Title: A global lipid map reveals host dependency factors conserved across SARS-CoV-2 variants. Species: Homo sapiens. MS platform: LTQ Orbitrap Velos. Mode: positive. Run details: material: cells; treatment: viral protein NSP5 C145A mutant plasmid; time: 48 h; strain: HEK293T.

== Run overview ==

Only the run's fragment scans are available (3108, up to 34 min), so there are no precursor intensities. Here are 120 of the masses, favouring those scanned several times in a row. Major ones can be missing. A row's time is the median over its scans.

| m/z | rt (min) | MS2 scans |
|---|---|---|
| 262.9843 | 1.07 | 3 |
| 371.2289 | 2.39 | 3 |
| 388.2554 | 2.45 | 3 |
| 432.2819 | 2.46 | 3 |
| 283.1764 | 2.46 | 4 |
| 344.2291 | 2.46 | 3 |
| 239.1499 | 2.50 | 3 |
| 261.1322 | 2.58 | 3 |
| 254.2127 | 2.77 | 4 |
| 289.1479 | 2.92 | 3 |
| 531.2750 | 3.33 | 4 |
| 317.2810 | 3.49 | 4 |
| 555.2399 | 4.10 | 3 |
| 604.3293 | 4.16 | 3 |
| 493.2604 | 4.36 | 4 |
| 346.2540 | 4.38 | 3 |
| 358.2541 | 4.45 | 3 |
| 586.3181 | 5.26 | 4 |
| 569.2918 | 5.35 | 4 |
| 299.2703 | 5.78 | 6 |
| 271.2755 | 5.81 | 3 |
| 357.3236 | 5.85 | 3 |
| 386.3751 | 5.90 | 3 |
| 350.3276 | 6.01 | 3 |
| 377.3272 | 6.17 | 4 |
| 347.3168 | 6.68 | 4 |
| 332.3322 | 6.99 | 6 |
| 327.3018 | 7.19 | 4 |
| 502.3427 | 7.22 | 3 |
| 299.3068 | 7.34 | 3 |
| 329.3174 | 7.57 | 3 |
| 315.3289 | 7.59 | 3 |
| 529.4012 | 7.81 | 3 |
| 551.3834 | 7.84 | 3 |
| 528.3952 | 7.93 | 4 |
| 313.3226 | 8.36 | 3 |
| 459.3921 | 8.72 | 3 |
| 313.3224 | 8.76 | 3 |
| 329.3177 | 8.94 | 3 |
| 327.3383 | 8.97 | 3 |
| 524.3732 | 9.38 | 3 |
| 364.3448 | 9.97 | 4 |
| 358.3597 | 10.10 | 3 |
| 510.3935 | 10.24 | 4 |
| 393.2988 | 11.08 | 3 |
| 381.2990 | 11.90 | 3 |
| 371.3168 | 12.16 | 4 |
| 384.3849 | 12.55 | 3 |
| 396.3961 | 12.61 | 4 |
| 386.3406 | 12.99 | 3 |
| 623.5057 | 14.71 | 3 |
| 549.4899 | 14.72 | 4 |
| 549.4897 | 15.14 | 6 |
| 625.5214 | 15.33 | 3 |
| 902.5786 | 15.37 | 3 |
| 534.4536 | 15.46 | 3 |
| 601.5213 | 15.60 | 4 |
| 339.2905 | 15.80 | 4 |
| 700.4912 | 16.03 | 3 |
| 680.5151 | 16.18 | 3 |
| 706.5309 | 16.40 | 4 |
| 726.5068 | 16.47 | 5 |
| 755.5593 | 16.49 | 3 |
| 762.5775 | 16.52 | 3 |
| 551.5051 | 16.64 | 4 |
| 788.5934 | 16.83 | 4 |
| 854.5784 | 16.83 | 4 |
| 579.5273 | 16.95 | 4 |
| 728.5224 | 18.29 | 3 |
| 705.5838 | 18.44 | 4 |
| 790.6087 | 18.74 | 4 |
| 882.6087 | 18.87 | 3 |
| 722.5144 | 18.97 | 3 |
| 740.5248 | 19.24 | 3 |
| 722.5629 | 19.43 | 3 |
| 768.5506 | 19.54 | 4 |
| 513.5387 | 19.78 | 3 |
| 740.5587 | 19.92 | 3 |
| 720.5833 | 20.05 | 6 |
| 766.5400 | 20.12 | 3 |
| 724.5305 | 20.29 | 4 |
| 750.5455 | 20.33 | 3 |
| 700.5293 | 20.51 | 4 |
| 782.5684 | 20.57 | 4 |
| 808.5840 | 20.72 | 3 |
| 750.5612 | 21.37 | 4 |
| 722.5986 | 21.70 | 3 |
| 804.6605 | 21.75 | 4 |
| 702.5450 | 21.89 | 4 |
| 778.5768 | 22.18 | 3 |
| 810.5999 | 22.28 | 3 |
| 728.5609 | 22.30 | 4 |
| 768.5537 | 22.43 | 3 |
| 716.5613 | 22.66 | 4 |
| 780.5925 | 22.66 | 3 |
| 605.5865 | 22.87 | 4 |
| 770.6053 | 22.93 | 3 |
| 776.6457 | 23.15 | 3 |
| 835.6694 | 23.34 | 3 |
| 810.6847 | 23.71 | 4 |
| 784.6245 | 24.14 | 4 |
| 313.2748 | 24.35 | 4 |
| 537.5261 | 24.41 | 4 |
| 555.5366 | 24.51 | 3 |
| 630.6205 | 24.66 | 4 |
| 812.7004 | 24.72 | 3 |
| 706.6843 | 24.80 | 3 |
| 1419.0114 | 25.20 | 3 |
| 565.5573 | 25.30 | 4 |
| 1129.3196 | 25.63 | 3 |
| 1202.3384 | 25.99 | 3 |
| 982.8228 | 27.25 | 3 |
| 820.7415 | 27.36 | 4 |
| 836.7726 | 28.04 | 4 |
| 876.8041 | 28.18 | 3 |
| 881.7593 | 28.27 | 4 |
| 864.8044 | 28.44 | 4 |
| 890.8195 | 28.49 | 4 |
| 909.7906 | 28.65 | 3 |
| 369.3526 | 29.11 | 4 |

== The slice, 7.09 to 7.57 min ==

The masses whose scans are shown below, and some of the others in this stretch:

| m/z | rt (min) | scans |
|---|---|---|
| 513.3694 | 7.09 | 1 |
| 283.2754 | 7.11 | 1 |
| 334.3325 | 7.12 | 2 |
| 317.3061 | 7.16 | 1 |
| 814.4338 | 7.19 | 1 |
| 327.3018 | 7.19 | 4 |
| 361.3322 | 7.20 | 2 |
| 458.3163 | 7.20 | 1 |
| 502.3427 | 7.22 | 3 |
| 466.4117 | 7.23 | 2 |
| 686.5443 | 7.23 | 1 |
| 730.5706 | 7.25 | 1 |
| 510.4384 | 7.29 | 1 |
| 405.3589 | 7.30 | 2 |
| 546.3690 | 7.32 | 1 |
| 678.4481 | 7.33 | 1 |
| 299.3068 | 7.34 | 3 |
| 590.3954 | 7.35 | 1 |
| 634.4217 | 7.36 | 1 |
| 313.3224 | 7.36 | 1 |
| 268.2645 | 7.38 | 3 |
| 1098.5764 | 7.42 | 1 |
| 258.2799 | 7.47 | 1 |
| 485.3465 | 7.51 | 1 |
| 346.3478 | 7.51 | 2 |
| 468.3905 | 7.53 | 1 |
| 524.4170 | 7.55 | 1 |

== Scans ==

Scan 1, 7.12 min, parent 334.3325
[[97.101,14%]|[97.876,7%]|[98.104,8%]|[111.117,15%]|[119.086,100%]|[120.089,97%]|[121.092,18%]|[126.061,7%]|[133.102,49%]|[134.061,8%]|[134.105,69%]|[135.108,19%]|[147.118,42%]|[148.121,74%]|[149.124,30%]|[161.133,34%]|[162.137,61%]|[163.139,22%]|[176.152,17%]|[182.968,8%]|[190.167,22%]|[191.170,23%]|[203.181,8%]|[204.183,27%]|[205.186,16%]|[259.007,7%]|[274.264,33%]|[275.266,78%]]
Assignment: By mass alone: 133.102 C10H13+, 119.086 C9H11+, 97.101 C7H13+.

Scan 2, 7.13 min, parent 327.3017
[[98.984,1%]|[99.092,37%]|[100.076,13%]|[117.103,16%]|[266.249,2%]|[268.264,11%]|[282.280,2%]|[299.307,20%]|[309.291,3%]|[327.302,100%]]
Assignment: C19H39N2O2+; most likely C19H38N2O2 as [M+H]+. No structure assigned. Estimated probability 0.95.
Peak assignments: 99.092 C5H11N2+; 100.076 C5H10NO+; 117.103 C5H13N2O+; 266.249 C17H32NO+ loss of C2H7NO; 268.264 C17H34NO+ loss of C2H5NO; 282.280 C18H36NO+ loss of CH3NO; 299.307 C18H39N2O+ loss of CO; 309.291 C19H37N2O+ loss of H2O; 327.302 C19H39N2O2+ precursor
Structure candidates for C19H38N2O2 [M+H]+, most likely first: CCCCCCCCCCCCCC(=O)NCCCCNC=O (in silico) 7%; CCCCCCCCCCCCCC(=O)NCCCNC(C)=O (in silico) 3%; CCCCCCCCCCCCCC(=O)NCCCN(C)C=O (in silico) 3%; not listed 87%

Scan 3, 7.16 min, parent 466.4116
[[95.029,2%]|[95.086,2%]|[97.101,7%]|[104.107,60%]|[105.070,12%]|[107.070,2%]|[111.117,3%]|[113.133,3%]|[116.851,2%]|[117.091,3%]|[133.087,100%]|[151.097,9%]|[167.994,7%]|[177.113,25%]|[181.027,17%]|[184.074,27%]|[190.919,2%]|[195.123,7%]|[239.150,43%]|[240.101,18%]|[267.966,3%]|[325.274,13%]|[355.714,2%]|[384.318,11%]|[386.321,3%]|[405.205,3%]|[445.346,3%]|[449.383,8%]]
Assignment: Best ion formula, uncertain: C25H56NO6+. This ion alone may not settle the call. Estimated probability 0.66.
Peak assignments: 97.101 C7H13+; 105.070 C8H9+; 151.097 C6H15O4+; 195.123 C8H19O5+; 239.150 C10H23O6+

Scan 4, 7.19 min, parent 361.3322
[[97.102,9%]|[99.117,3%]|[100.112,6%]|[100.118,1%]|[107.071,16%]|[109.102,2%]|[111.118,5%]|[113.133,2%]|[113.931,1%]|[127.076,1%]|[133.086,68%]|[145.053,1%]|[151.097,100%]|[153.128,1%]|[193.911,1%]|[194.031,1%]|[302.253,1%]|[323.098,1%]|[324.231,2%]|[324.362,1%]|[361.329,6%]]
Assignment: [M+H]+ of C21H44O4; a weak lead is 2-[2-(2-pentadecoxyethoxy)ethoxy]ethanol, CCCCCCCCCCCCCCCOCCOCCOCCO or something close to it. Estimated probability 0.52.
Peak assignments: 97.102 C7H13+; 107.071 C4H11O3+; 111.118 C8H15+; 151.097 C6H15O4+; 361.329 C21H45O4+ precursor
Structure candidates for C21H44O4 [M+H]+, most likely first: 2-[2-(2-pentadecoxyethoxy)ethoxy]ethanol, CCCCCCCCCCCCCCCOCCOCCOCCO 40%; not listed 60%

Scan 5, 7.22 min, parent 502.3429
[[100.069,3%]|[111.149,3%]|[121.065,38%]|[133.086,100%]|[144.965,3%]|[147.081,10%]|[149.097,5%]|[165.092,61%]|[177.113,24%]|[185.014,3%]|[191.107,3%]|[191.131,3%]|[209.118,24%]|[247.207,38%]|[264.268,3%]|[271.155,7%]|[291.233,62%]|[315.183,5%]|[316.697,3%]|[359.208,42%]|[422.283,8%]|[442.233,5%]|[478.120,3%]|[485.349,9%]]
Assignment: By mass alone: 165.092 C10H13O2+, 149.097 C10H13O+, 147.081 C10H11O+, 133.086 C6H13O3+, 121.065 C8H9O+. Often a marker: 133.086 (polyethylene glycol unit); isomers are possible.

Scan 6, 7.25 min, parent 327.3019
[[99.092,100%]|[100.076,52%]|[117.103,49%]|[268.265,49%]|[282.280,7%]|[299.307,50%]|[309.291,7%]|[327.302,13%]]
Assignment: C19H39N2O2+; most likely C19H38N2O2 as [M+H]+. No structure assigned. Estimated probability 0.95.
Peak assignments: 99.092 C5H11N2+; 100.076 C5H10NO+; 117.103 C5H13N2O+; 268.265 C17H34NO+ loss of C2H5NO; 282.280 C18H36NO+ loss of CH3NO; 299.307 C18H39N2O+ loss of CO; 309.291 C19H37N2O+ loss of H2O; 327.302 C19H39N2O2+ precursor
Structure candidates for C19H38N2O2 [M+H]+, most likely first: CCCCCCCCCCCCCC(=O)NCCCCNC=O (in silico) 7%; CCCCCCCCCCCCCC(=O)NCCCNC(C)=O (in silico) 3%; CCCCCCCCCCCCCC(=O)NCCCN(C)C=O (in silico) 3%; not listed 87%

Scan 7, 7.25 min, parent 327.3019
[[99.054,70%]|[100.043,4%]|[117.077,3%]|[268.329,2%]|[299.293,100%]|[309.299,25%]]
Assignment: Composition C19H39N2O2+; not identified further. A better scan would help confirm this.

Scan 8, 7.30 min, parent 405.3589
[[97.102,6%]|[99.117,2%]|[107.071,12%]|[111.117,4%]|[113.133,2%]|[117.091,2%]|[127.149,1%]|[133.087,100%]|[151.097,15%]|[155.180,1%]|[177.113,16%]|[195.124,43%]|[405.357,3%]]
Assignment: C23H49O5+; most likely C23H48O5 as [M+H]+. No structure assigned. Estimated probability 0.99. Likely class: Organooxygen compounds.
Peak assignments: 97.102 C7H13+; 107.071 C4H11O3+; 151.097 C6H15O4+; 195.124 C8H19O5+; 405.357 C23H49O5+ precursor

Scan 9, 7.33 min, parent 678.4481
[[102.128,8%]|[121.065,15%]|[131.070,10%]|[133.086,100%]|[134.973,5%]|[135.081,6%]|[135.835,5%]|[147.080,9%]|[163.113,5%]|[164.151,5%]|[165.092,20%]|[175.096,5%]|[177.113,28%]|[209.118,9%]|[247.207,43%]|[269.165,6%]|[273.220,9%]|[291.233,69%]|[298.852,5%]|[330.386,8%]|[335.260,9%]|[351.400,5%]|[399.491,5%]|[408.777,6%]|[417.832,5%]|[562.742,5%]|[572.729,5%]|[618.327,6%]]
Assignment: By mass alone: 165.092 C10H13O2+, 163.113 C11H15O+, 133.086 C6H13O3+, 102.128 C6H16N+. Often a marker: 133.086 (polyethylene glycol unit); isomers are possible.

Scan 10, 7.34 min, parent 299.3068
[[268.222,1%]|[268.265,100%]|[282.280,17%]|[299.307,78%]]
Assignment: C18H39N2O+; most likely C18H38N2O as [M+H]+. No structure assigned. Estimated probability 1.00.
Peak assignments: 268.265 C17H34NO+ loss of CH5N; 282.280 C18H36NO+ loss of NH3; 299.307 C18H39N2O+ precursor
Structure candidates for C18H38N2O [M+H]+, most likely first: N-[3-(methylamino)propyl]tetradecanamide, CCCCCCCCCCCCCC(=O)NCCCNC 42%; not listed 58%

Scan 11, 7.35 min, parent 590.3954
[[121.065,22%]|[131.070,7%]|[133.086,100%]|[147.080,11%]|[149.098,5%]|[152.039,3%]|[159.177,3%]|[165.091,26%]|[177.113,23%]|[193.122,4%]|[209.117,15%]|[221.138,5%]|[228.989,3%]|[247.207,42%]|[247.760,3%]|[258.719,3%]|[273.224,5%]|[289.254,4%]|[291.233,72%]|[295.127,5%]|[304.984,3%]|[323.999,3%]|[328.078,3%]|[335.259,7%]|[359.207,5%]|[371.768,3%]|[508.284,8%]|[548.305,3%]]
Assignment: By mass alone: 133.086 C6H13O3+, 131.070 C6H11O3+, 121.065 C8H9O+. Often a marker: 133.086 (polyethylene glycol unit); isomers are possible.

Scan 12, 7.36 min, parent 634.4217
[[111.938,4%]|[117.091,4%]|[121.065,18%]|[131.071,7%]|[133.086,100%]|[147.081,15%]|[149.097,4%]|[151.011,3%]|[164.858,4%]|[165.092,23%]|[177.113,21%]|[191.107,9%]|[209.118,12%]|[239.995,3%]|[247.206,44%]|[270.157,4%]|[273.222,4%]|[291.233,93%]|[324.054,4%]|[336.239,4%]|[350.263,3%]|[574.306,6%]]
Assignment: By mass alone: 165.092 C10H13O2+, 133.086 C6H13O3+, 131.071 C6H11O3+, 121.065 C8H9O+. Often a marker: 133.086 (polyethylene glycol unit); isomers are possible.

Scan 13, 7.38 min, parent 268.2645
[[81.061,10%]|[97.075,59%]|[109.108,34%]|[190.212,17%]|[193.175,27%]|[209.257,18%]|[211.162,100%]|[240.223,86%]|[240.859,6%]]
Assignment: Best ion formula, uncertain: C17H34NO+. A better scan would help confirm this. Some main peaks are unassigned, so the spectrum may be mixed.

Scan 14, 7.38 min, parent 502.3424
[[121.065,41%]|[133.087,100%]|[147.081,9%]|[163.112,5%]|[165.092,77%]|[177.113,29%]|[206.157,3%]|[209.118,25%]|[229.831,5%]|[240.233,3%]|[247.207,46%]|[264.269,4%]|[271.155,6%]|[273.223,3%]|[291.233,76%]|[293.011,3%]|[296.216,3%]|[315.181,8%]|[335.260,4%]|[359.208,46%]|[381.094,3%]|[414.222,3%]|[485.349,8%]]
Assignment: By mass alone: 165.092 C10H13O2+, 133.087 C6H13O3+, 121.065 C8H9O+. Often a marker: 133.087 (polyethylene glycol unit); isomers are possible.

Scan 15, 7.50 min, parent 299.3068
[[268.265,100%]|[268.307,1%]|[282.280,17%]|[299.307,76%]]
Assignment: C18H39N2O+; most likely C18H38N2O as [M+H]+. No structure assigned. Estimated probability 1.00.
Peak assignments: 268.265 C17H34NO+ loss of CH5N; 282.280 C18H36NO+ loss of NH3; 299.307 C18H39N2O+ precursor
Structure candidates for C18H38N2O [M+H]+, most likely first: N-[3-(methylamino)propyl]tetradecanamide, CCCCCCCCCCCCCC(=O)NCCCNC 39%; not listed 61%

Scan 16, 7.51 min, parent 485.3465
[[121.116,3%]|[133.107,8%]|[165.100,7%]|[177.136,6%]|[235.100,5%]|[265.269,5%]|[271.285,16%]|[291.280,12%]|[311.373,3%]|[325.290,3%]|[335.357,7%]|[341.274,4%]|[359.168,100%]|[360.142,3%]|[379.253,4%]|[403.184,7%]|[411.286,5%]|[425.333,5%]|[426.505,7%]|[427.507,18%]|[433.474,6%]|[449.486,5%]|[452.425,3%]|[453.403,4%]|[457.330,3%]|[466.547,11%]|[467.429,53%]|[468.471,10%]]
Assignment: Composition C25H50NaO7+; not identified further. This ion alone may not settle the call.

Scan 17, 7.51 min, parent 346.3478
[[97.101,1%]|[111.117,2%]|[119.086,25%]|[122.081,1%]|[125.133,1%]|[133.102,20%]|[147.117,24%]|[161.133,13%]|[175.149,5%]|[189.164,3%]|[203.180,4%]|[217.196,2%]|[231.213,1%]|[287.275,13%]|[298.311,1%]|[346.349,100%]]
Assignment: Composition C24H44N+; not identified further. Estimated probability 0.97.
Peak assignments: 111.117 C8H15+; 119.086 C9H11+; 125.133 C9H17+; 133.102 C10H13+; 147.117 C11H15+; 161.133 C12H17+; 175.149 C13H19+; 189.164 C14H21+; 203.180 C15H23+; 217.196 C16H25+; 287.275 C21H35+ loss of C3H9N; 346.349 C24H44N+ precursor

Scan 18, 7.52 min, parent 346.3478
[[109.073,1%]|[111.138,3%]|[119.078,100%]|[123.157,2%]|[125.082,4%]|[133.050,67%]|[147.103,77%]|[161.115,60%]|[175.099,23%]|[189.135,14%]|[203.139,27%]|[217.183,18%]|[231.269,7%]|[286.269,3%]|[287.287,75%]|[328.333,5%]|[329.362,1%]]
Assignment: Composition C24H44N+; not identified further. A better scan would help confirm this. Some main peaks are unassigned, so the spectrum may be mixed.

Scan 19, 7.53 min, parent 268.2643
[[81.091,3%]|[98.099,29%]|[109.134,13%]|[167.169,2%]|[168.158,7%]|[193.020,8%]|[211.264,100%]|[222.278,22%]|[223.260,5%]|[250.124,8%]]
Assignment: Best ion formula, uncertain: C17H34NO+. A better scan would help confirm this. Some main peaks are unassigned, so the spectrum may be mixed.

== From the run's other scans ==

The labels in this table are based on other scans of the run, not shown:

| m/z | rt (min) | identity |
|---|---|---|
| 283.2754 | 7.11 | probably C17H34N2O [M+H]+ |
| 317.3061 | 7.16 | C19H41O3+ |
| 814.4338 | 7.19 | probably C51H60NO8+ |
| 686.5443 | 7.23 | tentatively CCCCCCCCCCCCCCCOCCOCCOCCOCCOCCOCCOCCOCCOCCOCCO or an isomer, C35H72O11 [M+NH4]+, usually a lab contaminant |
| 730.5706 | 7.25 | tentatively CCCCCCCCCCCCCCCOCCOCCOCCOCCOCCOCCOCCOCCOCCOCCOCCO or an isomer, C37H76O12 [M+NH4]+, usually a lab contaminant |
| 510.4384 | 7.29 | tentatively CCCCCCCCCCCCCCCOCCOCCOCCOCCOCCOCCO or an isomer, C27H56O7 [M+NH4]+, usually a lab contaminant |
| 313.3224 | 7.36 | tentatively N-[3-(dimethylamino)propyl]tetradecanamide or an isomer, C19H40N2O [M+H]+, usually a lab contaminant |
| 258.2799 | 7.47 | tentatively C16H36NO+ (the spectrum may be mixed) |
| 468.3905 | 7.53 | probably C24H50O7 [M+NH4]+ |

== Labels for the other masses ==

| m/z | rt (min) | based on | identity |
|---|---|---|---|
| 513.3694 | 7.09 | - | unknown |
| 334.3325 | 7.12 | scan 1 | unknown |
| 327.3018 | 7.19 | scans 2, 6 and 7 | probably C19H38N2O2 [M+H]+ |
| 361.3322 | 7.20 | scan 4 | tentatively 2-[2-(2-pentadecoxyethoxy)ethoxy]ethanol or an isomer, C21H44O4 [M+H]+, usually a lab contaminant |
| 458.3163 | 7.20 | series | likely a PEG-type polymer or detergent, one of a series 44.026 Da apart in neutral mass |
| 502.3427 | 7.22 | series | likely a PEG-type polymer or detergent, one of a series 44.026 Da apart in neutral mass |
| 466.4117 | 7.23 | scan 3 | tentatively C25H56NO6+ |
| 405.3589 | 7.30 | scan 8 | probably C23H48O5 [M+H]+ |
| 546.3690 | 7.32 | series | likely a PEG-type polymer or detergent, one of a series 44.026 Da apart in neutral mass |
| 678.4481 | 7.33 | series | likely a PEG-type polymer or detergent, one of a series 44.026 Da apart in neutral mass |
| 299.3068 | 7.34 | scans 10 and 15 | probably C18H38N2O [M+H]+ |
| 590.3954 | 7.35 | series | likely a PEG-type polymer or detergent, one of a series 44.026 Da apart in neutral mass |
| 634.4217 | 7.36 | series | likely a PEG-type polymer or detergent, one of a series 44.026 Da apart in neutral mass |
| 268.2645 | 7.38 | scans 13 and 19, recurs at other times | tentatively C17H34NO+ (the spectrum may be mixed) (perhaps background, or a peak's tail) |
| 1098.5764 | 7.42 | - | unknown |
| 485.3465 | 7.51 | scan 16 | probably C25H50NaO7+ |
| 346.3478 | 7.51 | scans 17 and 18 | C24H44N+ |
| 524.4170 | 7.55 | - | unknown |